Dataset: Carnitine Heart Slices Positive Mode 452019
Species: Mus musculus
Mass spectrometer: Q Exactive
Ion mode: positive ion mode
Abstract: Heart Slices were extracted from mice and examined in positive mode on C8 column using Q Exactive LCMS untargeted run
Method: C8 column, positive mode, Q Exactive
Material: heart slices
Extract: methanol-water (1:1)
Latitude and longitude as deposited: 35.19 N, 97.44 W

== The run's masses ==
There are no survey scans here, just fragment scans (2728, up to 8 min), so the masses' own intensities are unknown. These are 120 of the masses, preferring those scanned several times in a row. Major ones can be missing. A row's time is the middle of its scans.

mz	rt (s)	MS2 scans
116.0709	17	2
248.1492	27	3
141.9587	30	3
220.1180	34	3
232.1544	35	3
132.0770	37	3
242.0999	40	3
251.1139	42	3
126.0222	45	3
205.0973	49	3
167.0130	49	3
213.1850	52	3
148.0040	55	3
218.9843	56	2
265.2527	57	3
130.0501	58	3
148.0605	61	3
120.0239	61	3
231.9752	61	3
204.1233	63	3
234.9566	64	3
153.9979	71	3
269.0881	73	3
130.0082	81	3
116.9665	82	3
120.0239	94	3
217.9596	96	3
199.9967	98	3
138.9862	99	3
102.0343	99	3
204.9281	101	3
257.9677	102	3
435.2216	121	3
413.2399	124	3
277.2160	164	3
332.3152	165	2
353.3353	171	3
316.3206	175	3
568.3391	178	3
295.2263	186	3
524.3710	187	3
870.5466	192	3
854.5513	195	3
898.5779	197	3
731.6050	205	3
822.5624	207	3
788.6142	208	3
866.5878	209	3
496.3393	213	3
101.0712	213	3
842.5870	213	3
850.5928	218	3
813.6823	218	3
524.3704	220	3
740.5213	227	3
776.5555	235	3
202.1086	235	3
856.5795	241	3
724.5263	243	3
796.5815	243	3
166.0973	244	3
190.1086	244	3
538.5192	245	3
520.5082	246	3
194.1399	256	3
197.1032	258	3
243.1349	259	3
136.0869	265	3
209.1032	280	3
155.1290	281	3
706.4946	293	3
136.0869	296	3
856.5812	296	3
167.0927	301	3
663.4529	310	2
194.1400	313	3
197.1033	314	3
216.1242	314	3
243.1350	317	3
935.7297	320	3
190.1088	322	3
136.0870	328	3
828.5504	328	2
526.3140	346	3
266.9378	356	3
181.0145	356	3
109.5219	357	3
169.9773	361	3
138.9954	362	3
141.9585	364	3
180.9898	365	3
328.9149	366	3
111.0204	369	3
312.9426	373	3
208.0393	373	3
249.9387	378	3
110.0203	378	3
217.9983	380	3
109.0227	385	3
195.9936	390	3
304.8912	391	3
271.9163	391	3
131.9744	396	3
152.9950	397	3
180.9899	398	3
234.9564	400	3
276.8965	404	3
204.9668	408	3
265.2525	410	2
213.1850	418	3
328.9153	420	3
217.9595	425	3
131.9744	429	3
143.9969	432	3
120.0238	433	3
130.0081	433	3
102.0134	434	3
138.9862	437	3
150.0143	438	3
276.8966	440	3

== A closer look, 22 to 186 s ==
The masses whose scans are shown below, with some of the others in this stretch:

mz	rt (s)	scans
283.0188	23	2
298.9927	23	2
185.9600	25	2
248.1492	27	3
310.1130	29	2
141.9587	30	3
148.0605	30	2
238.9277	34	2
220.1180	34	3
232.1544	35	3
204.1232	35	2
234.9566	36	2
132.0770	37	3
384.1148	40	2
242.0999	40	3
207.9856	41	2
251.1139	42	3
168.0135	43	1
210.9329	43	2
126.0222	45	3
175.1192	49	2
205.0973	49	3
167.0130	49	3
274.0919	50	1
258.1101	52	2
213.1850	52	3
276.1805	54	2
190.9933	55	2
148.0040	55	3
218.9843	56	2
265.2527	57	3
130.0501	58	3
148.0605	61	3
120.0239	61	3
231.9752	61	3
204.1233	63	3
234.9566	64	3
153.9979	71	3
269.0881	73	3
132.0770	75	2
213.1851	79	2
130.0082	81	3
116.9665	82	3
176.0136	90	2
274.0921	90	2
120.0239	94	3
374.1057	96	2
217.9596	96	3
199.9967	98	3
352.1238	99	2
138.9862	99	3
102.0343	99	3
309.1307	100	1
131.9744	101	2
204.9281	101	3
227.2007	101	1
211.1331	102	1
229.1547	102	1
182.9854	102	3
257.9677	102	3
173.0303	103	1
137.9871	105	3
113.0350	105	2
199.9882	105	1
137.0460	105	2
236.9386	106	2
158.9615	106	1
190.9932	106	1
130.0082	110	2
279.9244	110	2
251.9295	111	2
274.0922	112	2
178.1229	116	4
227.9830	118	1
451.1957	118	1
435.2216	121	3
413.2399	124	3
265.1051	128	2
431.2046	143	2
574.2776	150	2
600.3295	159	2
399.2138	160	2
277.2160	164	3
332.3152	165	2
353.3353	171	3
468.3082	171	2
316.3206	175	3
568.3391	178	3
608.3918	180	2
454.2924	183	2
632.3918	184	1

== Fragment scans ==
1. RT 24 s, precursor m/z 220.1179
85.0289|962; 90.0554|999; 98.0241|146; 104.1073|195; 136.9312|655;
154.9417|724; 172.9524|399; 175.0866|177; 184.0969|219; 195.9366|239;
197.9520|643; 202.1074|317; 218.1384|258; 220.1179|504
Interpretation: [M+H]+ of C9H17NO5, probably pantothenic acid, CC(C)(CO)C(O)C(=O)NCCC(=O)O. Class: Organooxygen compounds.
Structure candidates for C9H17NO5 [M+H]+, most likely first:
  pantothenic acid, CC(C)(CO)C(O)C(=O)NCCC(=O)O (85%)
  not listed (15%)
Peak assignments:
  m/z 85.0289 C4H5O2+
  m/z 90.0554 C3H8NO2+
  m/z 98.0241 C4H4NO2+
  m/z 104.1073 C5H14NO+
  m/z 184.0969 C9H14NO3+ (loss of 2 H2O)
  m/z 202.1074 C9H16NO4+ (loss of H2O)
  m/z 220.1179 C9H18NO5+ precursor

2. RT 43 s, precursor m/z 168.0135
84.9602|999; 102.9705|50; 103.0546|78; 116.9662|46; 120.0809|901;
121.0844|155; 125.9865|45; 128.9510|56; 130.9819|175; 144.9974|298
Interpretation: No confident formula. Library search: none.

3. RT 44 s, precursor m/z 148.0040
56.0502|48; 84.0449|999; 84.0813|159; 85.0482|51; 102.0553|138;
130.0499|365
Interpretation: Ion formula probably C2H7NNaO3S+. The call may need more than this one scan. Some main peaks are unassigned, so the spectrum may be mixed.

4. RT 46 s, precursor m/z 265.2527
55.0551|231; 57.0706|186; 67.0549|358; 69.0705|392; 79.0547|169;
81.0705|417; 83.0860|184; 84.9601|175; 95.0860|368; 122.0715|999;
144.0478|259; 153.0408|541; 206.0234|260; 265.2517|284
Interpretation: The ion is C18H33O+.
Peak assignments:
  m/z 55.0551 C4H7+
  m/z 57.0706 C4H9+
  m/z 67.0549 C5H7+
  m/z 69.0705 C5H9+
  m/z 79.0547 C6H7+
  m/z 81.0705 C6H9+
  m/z 83.0860 C6H11+
  m/z 95.0860 C7H11+
  m/z 265.2517 C18H33O+ precursor

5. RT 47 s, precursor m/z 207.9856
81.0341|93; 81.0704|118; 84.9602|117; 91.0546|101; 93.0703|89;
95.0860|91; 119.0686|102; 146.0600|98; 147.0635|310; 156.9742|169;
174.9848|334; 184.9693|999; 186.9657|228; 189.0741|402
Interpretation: No confident formula. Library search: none.

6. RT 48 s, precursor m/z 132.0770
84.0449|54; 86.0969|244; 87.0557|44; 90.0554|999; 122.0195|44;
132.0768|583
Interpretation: [M+H]+ of C4H9N3O2, probably Creatine, CN(CC(=O)O)C(=N)N. Class: Carboxylic acids and derivatives.
Structure candidates for C4H9N3O2 [M+H]+, most likely first:
  Creatine, CN(CC(=O)O)C(=N)N (87%)
  not listed (13%)
Peak assignments:
  m/z 87.0557 C3H7N2O+ (loss of CH3NO)
  m/z 90.0554 C3H8NO2+ (loss of CH2N2)
  m/z 132.0768 C4H10N3O2+ precursor

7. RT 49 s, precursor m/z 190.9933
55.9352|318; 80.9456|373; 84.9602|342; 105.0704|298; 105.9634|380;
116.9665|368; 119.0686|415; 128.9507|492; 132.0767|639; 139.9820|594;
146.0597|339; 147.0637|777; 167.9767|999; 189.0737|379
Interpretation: Likely inorganic or metal-containing ion. This scan alone may not settle the call.

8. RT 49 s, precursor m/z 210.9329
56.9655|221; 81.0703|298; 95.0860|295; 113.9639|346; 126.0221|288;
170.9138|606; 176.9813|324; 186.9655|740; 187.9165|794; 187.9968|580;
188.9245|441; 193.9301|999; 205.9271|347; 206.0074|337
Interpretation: No confident formula. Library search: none.

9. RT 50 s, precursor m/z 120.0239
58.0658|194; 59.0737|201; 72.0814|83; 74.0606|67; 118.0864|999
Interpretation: No confident formula. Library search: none.

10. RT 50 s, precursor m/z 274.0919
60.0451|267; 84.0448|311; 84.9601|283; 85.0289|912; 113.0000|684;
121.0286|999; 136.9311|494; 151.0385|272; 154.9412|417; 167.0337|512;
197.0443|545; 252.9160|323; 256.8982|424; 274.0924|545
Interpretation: [M+H-H2O]+ of C11H17NO8; a weak lead is 5-N-Acetyl-2-deoxy-2,3-didehydro-neuraminic acid, CC(=O)NC1C(O)C=C(C(=O)O)OC1C(O)C(O)CO or something close to it.
Structure candidates, most likely first:
  5-N-Acetyl-2-deoxy-2,3-didehydro-neuraminic acid, CC(=O)NC1C(O)C=C(C(=O)O)OC1C(O)C(O)CO as [M+H-H2O]+ (39%)
  N-acetylneuraminate, CC(=O)NC1C(O)CC(O)(C(=O)O)OC1C(O)C(O)CO as [M+H-2H2O]+ (19%)
  N-acetyl-2,7-anhydro-alpha-neuraminic acid, CC(=O)NC1C(O)CC2(C(=O)O)OC(C(O)CO)C1O2 as [M+H-H2O]+ (4%)
  CC(=O)NC1C2CC(O)(OC1C(O)C(O)CO)C(=O)O2 as [M+H-H2O]+ (4%)
  CC(=O)NC1C=C(C(=O)O)OC(C(O)C(O)CO)C1O as [M+H-H2O]+ (3%)
  not listed (31%)
Peak assignments:
  m/z 60.0451 C2H6NO+
  m/z 84.0448 C4H6NO+
  m/z 85.0289 C4H5O2+
  m/z 121.0286 C7H5O2+
  m/z 151.0385 C8H7O3+
  m/z 167.0337 C8H7O4+
  m/z 197.0443 C9H9O5+ (loss of C2H7NO2)
  m/z 274.0924 C11H16NO7+ precursor

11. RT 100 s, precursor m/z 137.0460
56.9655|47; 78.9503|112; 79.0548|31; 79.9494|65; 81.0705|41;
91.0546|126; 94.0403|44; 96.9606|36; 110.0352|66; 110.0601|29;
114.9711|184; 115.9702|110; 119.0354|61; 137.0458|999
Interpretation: Ion formula probably C5H5N4O+.

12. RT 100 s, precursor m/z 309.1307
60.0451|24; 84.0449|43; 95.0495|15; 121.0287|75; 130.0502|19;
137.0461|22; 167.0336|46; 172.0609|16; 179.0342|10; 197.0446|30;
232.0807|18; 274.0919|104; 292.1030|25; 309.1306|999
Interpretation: Ion formula probably C11H21N2O8+.
Structure candidates, most likely first:
  5-N-Acetyl-2-deoxy-2,3-didehydro-neuraminic acid, CC(=O)NC1C(O)C=C(C(=O)O)OC1C(O)C(O)CO as [M+NH4]+ (9%)
  CC(=O)NC1C(O)CC(O)(C(=O)O)OC1C(O)C(O)CN as [M+H]+ (7%)
  not listed (84%)
Peak assignments:
  m/z 60.0451 C2H6NO+
  m/z 84.0449 C4H6NO+
  m/z 95.0495 C6H7O+
  m/z 121.0287 C7H5O2+
  m/z 130.0502 C5H8NO3+
  m/z 167.0336 C8H7O4+
  m/z 172.0609 C7H10NO4+
  m/z 179.0342 C9H7O4+
  m/z 197.0446 C9H9O5+
  m/z 274.0919 C11H16NO7+ (loss of H2O + NH3)
  m/z 292.1030 C11H18NO8+ (loss of NH3)
  m/z 309.1306 C11H21N2O8+ precursor

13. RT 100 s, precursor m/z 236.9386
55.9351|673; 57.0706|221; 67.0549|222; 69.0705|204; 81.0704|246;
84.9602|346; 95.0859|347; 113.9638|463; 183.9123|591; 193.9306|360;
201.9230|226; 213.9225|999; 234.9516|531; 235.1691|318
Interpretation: Likely inorganic or metal-containing ion. This scan alone may not settle the call.

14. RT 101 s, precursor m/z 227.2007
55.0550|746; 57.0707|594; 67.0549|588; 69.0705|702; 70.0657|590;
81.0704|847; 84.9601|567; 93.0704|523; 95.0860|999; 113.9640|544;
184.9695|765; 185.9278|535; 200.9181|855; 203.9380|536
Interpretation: Fragments with one fitting formula: 95.0860 C7H11+, 81.0704 C6H9+, 69.0705 C5H9+, 67.0549 C5H7+, 57.0707 C4H9+, 55.0550 C4H7+. No confident formula. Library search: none.

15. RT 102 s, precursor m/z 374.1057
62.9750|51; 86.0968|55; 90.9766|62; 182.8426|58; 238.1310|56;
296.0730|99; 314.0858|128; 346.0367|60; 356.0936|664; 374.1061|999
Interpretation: The ion is C13H21NNaO10+. This scan alone may not settle the call.

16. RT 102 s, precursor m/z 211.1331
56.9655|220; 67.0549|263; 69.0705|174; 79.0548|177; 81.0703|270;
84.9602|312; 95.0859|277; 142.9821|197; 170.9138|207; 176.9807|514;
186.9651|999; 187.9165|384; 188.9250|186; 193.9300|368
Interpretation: Ion formula probably C12H19O3+. Some main peaks are unassigned, so the spectrum may be mixed.

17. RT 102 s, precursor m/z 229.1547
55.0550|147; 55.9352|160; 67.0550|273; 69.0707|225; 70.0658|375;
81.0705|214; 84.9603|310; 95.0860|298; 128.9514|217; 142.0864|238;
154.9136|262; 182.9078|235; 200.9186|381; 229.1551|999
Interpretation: Ion formula probably C11H21N2O3+.
Peak assignments:
  m/z 55.0550 C4H7+
  m/z 67.0550 C5H7+
  m/z 69.0707 C5H9+
  m/z 70.0658 C4H8N+
  m/z 81.0705 C6H9+
  m/z 95.0860 C7H11+
  m/z 142.0864 C7H12NO2+ (loss of C4H9NO)
  m/z 229.1551 C11H21N2O3+ precursor

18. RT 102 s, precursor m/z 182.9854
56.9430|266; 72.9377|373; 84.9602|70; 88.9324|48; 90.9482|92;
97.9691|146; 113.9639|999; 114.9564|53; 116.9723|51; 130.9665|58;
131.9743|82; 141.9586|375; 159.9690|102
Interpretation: Likely inorganic or metal-containing ion.

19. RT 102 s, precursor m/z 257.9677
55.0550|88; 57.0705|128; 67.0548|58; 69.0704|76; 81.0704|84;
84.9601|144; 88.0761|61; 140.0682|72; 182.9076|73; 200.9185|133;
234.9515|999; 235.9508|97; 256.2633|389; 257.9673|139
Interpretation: Fragments with one fitting formula: 57.0705 C4H9+, 55.0550 C4H7+. No confident formula. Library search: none.

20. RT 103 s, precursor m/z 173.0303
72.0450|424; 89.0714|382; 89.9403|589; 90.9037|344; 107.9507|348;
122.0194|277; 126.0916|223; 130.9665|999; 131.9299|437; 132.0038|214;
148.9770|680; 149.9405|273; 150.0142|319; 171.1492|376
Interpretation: Likely inorganic or metal-containing ion.

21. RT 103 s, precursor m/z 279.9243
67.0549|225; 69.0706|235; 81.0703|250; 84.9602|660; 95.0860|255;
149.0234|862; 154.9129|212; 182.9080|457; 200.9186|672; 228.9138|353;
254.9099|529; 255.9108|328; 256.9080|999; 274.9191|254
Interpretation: Fragments with one fitting formula: 69.0706 C5H9+, 67.0549 C5H7+. No confident formula. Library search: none.

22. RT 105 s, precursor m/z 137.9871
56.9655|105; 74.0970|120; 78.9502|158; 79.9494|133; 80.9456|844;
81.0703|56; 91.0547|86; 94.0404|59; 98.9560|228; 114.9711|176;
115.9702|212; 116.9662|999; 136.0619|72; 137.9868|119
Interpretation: Likely inorganic or metal-containing ion. This scan alone may not settle the call.

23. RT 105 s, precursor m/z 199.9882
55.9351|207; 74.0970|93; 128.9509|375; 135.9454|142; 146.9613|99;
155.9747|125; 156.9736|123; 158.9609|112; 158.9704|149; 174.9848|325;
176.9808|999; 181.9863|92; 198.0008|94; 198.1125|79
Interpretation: Likely inorganic or metal-containing ion.

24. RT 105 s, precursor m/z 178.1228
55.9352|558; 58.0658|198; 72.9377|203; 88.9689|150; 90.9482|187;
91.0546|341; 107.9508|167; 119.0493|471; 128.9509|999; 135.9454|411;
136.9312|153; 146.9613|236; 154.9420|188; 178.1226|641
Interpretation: Ion formula probably C11H16NO+. This scan alone may not settle the call. Some main peaks are unassigned, so the spectrum may be mixed.

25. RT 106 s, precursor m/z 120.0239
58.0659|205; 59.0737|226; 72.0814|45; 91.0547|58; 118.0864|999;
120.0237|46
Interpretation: No confident formula. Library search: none.

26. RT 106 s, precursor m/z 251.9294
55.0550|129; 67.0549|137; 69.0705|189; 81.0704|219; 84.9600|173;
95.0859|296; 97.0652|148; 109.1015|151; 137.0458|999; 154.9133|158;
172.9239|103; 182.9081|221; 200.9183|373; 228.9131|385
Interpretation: No confident formula. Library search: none.

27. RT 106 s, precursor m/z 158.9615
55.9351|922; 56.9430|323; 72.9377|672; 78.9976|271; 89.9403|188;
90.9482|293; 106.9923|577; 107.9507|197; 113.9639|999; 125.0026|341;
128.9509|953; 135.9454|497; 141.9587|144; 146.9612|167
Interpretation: Likely salt cluster ion.

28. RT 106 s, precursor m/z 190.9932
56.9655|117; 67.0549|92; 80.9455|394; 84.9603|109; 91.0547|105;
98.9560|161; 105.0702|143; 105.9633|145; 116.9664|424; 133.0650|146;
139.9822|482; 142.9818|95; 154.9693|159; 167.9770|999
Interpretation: Likely inorganic or metal-containing ion.

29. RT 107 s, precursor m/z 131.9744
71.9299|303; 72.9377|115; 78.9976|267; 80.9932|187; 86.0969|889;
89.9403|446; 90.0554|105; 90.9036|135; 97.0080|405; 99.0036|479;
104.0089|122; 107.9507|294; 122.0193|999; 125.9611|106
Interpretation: No confident formula. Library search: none.

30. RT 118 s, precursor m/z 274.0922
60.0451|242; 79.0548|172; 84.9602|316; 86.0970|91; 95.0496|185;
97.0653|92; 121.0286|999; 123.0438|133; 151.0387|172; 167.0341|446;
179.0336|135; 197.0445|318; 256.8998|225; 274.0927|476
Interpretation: [M+H-H2O]+ of C11H17NO8; a weak lead is 5-N-Acetyl-2-deoxy-2,3-didehydro-neuraminic acid, CC(=O)NC1C(O)C=C(C(=O)O)OC1C(O)C(O)CO or something close to it.
Structure candidates, most likely first:
  5-N-Acetyl-2-deoxy-2,3-didehydro-neuraminic acid, CC(=O)NC1C(O)C=C(C(=O)O)OC1C(O)C(O)CO as [M+H-H2O]+ (41%)
  N-acetylneuraminate, CC(=O)NC1C(O)CC(O)(C(=O)O)OC1C(O)C(O)CO as [M+H-2H2O]+ (24%)
  CC(=O)NC1C2CC(O)(OC1C(O)C(O)CO)C(=O)O2 as [M+H-H2O]+ (7%)
  not listed (28%)
Peak assignments:
  m/z 60.0451 C2H6NO+
  m/z 79.0548 C6H7+
  m/z 86.0970 C5H12N+
  m/z 95.0496 C6H7O+
  m/z 97.0653 C6H9O+
  m/z 121.0286 C7H5O2+
  m/z 123.0438 C7H7O2+
  m/z 151.0387 C8H7O3+
  m/z 167.0341 C8H7O4+
  m/z 179.0336 C9H7O4+
  m/z 197.0445 C9H9O5+ (loss of C2H7NO2)
  m/z 274.0927 C11H16NO7+ precursor

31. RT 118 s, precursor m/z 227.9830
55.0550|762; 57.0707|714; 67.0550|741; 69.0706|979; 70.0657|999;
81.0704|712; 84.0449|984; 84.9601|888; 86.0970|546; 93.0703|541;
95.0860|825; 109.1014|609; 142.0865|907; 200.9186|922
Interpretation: No confident formula. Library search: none.

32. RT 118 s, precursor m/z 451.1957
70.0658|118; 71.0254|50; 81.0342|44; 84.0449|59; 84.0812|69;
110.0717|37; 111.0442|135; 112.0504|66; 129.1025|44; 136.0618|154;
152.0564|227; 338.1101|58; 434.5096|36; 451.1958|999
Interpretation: Fragments with one fitting formula: 129.1025 C6H13N2O+, 111.0442 C6H7O2+, 110.0717 C5H8N3+, 84.0812 C5H10N+, 84.0449 C4H6NO+, 81.0342 C5H5O+, 70.0658 C4H8N+. No confident formula. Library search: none.

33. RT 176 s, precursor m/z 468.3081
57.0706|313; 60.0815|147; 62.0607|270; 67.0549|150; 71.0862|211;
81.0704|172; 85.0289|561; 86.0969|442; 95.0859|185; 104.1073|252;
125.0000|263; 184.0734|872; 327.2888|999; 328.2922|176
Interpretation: The ion is C22H47NO7P+. Class: Glycerophospholipids.
Peak assignments:
  m/z 57.0706 C4H9+
  m/z 60.0815 C3H10N+
  m/z 62.0607 C2H8NO+
  m/z 67.0549 C5H7+
  m/z 71.0862 C5H11+
  m/z 81.0704 C6H9+
  m/z 85.0289 C4H5O2+
  m/z 86.0969 C5H12N+
  m/z 95.0859 C7H11+
  m/z 104.1073 C5H14NO+
  m/z 125.0000 C2H6O4P+
  m/z 184.0734 C5H15NO4P+

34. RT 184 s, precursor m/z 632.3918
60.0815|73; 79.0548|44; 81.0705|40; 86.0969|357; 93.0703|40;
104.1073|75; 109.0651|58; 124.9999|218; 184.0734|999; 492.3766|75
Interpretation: Ion formula probably C32H59NO9P+.
Peak assignments:
  m/z 60.0815 C3H10N+
  m/z 79.0548 C6H7+
  m/z 81.0705 C6H9+
  m/z 86.0969 C5H12N+
  m/z 93.0703 C7H9+
  m/z 104.1073 C5H14NO+
  m/z 109.0651 C7H9O+
  m/z 124.9999 C2H6O4P+
  m/z 184.0734 C5H15NO4P+

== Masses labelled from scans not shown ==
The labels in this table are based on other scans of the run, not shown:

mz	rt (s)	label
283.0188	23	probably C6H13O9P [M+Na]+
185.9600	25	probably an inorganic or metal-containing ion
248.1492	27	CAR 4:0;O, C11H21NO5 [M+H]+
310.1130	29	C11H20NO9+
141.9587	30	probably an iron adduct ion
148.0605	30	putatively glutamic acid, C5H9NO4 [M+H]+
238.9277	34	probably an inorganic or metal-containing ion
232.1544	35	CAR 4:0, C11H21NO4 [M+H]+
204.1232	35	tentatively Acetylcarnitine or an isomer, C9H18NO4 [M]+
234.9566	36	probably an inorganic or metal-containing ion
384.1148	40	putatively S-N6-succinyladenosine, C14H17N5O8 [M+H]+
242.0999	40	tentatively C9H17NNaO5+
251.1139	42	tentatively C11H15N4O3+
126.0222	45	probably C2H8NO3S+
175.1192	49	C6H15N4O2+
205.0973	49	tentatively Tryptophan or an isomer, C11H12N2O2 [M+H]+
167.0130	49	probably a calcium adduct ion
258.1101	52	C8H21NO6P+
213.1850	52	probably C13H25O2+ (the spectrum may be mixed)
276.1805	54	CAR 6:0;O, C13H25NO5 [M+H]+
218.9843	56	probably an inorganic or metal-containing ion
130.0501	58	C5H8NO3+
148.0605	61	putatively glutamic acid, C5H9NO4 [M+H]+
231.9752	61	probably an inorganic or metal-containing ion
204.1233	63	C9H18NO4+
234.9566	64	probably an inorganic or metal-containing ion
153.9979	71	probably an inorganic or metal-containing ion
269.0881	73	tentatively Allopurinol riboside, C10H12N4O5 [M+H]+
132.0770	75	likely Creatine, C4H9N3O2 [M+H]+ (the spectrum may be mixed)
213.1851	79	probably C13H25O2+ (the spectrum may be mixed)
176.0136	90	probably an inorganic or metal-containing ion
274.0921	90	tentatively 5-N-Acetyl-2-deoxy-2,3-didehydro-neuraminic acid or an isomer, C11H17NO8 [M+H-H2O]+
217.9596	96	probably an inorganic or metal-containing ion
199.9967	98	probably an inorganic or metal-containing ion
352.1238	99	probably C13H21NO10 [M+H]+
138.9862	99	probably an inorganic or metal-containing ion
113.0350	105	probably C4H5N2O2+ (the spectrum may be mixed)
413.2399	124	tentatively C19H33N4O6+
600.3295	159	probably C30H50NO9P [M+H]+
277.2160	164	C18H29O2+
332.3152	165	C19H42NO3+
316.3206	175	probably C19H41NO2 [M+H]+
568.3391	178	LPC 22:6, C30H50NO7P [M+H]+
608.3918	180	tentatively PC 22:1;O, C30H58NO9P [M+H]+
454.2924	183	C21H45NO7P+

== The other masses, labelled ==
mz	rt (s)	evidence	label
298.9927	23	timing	probably [M+K]+ of the molecule that gives 283.0188 (C6H13O9P)
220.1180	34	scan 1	likely pantothenic acid, C9H17NO5 [M+H]+
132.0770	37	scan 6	likely Creatine, C4H9N3O2 [M+H]+
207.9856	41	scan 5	not assigned
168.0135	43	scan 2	not assigned
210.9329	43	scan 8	not assigned
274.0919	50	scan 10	tentatively 5-N-Acetyl-2-deoxy-2,3-didehydro-neuraminic acid or an isomer, C11H17NO8 [M+H-H2O]+
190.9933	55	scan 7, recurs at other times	probably an inorganic or metal-containing ion (perhaps background, or a peak's tail)
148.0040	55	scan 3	tentatively C2H7NNaO3S+ (the spectrum may be mixed)
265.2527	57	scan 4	C18H33O+
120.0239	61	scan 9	not assigned
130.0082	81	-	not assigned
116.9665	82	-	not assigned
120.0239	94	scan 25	not assigned
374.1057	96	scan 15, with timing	probably [M+Na]+ of the molecule that gives 352.1238 (C13H21NO10)
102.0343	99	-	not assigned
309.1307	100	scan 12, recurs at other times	tentatively C11H21N2O8+ (perhaps background, or a peak's tail)
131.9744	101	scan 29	not assigned
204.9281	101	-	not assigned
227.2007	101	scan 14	not assigned
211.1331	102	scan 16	tentatively C12H19O3+ (the spectrum may be mixed)
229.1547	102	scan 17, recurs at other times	tentatively C11H21N2O3+ (perhaps background, or a peak's tail)
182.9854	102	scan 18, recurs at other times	probably an inorganic or metal-containing ion (perhaps background, or a peak's tail)
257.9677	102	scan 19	not assigned
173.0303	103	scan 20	probably an inorganic or metal-containing ion
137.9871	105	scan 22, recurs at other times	probably an inorganic or metal-containing ion (perhaps background, or a peak's tail)
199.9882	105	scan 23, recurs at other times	probably an inorganic or metal-containing ion (perhaps background, or a peak's tail)
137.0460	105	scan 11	tentatively C5H5N4O+
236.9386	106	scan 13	probably an inorganic or metal-containing ion
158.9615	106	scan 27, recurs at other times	probably a salt cluster ion (perhaps background, or a peak's tail)
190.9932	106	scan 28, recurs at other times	probably an inorganic or metal-containing ion (perhaps background, or a peak's tail)
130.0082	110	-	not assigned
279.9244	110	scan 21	not assigned
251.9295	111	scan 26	not assigned
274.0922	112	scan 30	tentatively 5-N-Acetyl-2-deoxy-2,3-didehydro-neuraminic acid or an isomer, C11H17NO8 [M+H-H2O]+
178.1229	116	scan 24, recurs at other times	tentatively C11H16NO+ (the spectrum may be mixed) (perhaps background, or a peak's tail)
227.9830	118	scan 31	not assigned
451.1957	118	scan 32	not assigned
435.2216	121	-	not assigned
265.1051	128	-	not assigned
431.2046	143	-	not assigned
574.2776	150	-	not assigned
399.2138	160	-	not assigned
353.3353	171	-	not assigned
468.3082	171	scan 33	C22H47NO7P+
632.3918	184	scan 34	tentatively C32H59NO9P+

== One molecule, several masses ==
- At 23 s, 2 masses probably come from one molecule, C6H13O9P: 283.0188 [M+Na]+ and 298.9927 [M+K]+.
- At 99 s, 2 masses probably come from one molecule, C13H21NO10: 352.1238 [M+H]+ and 374.1057 [M+Na]+.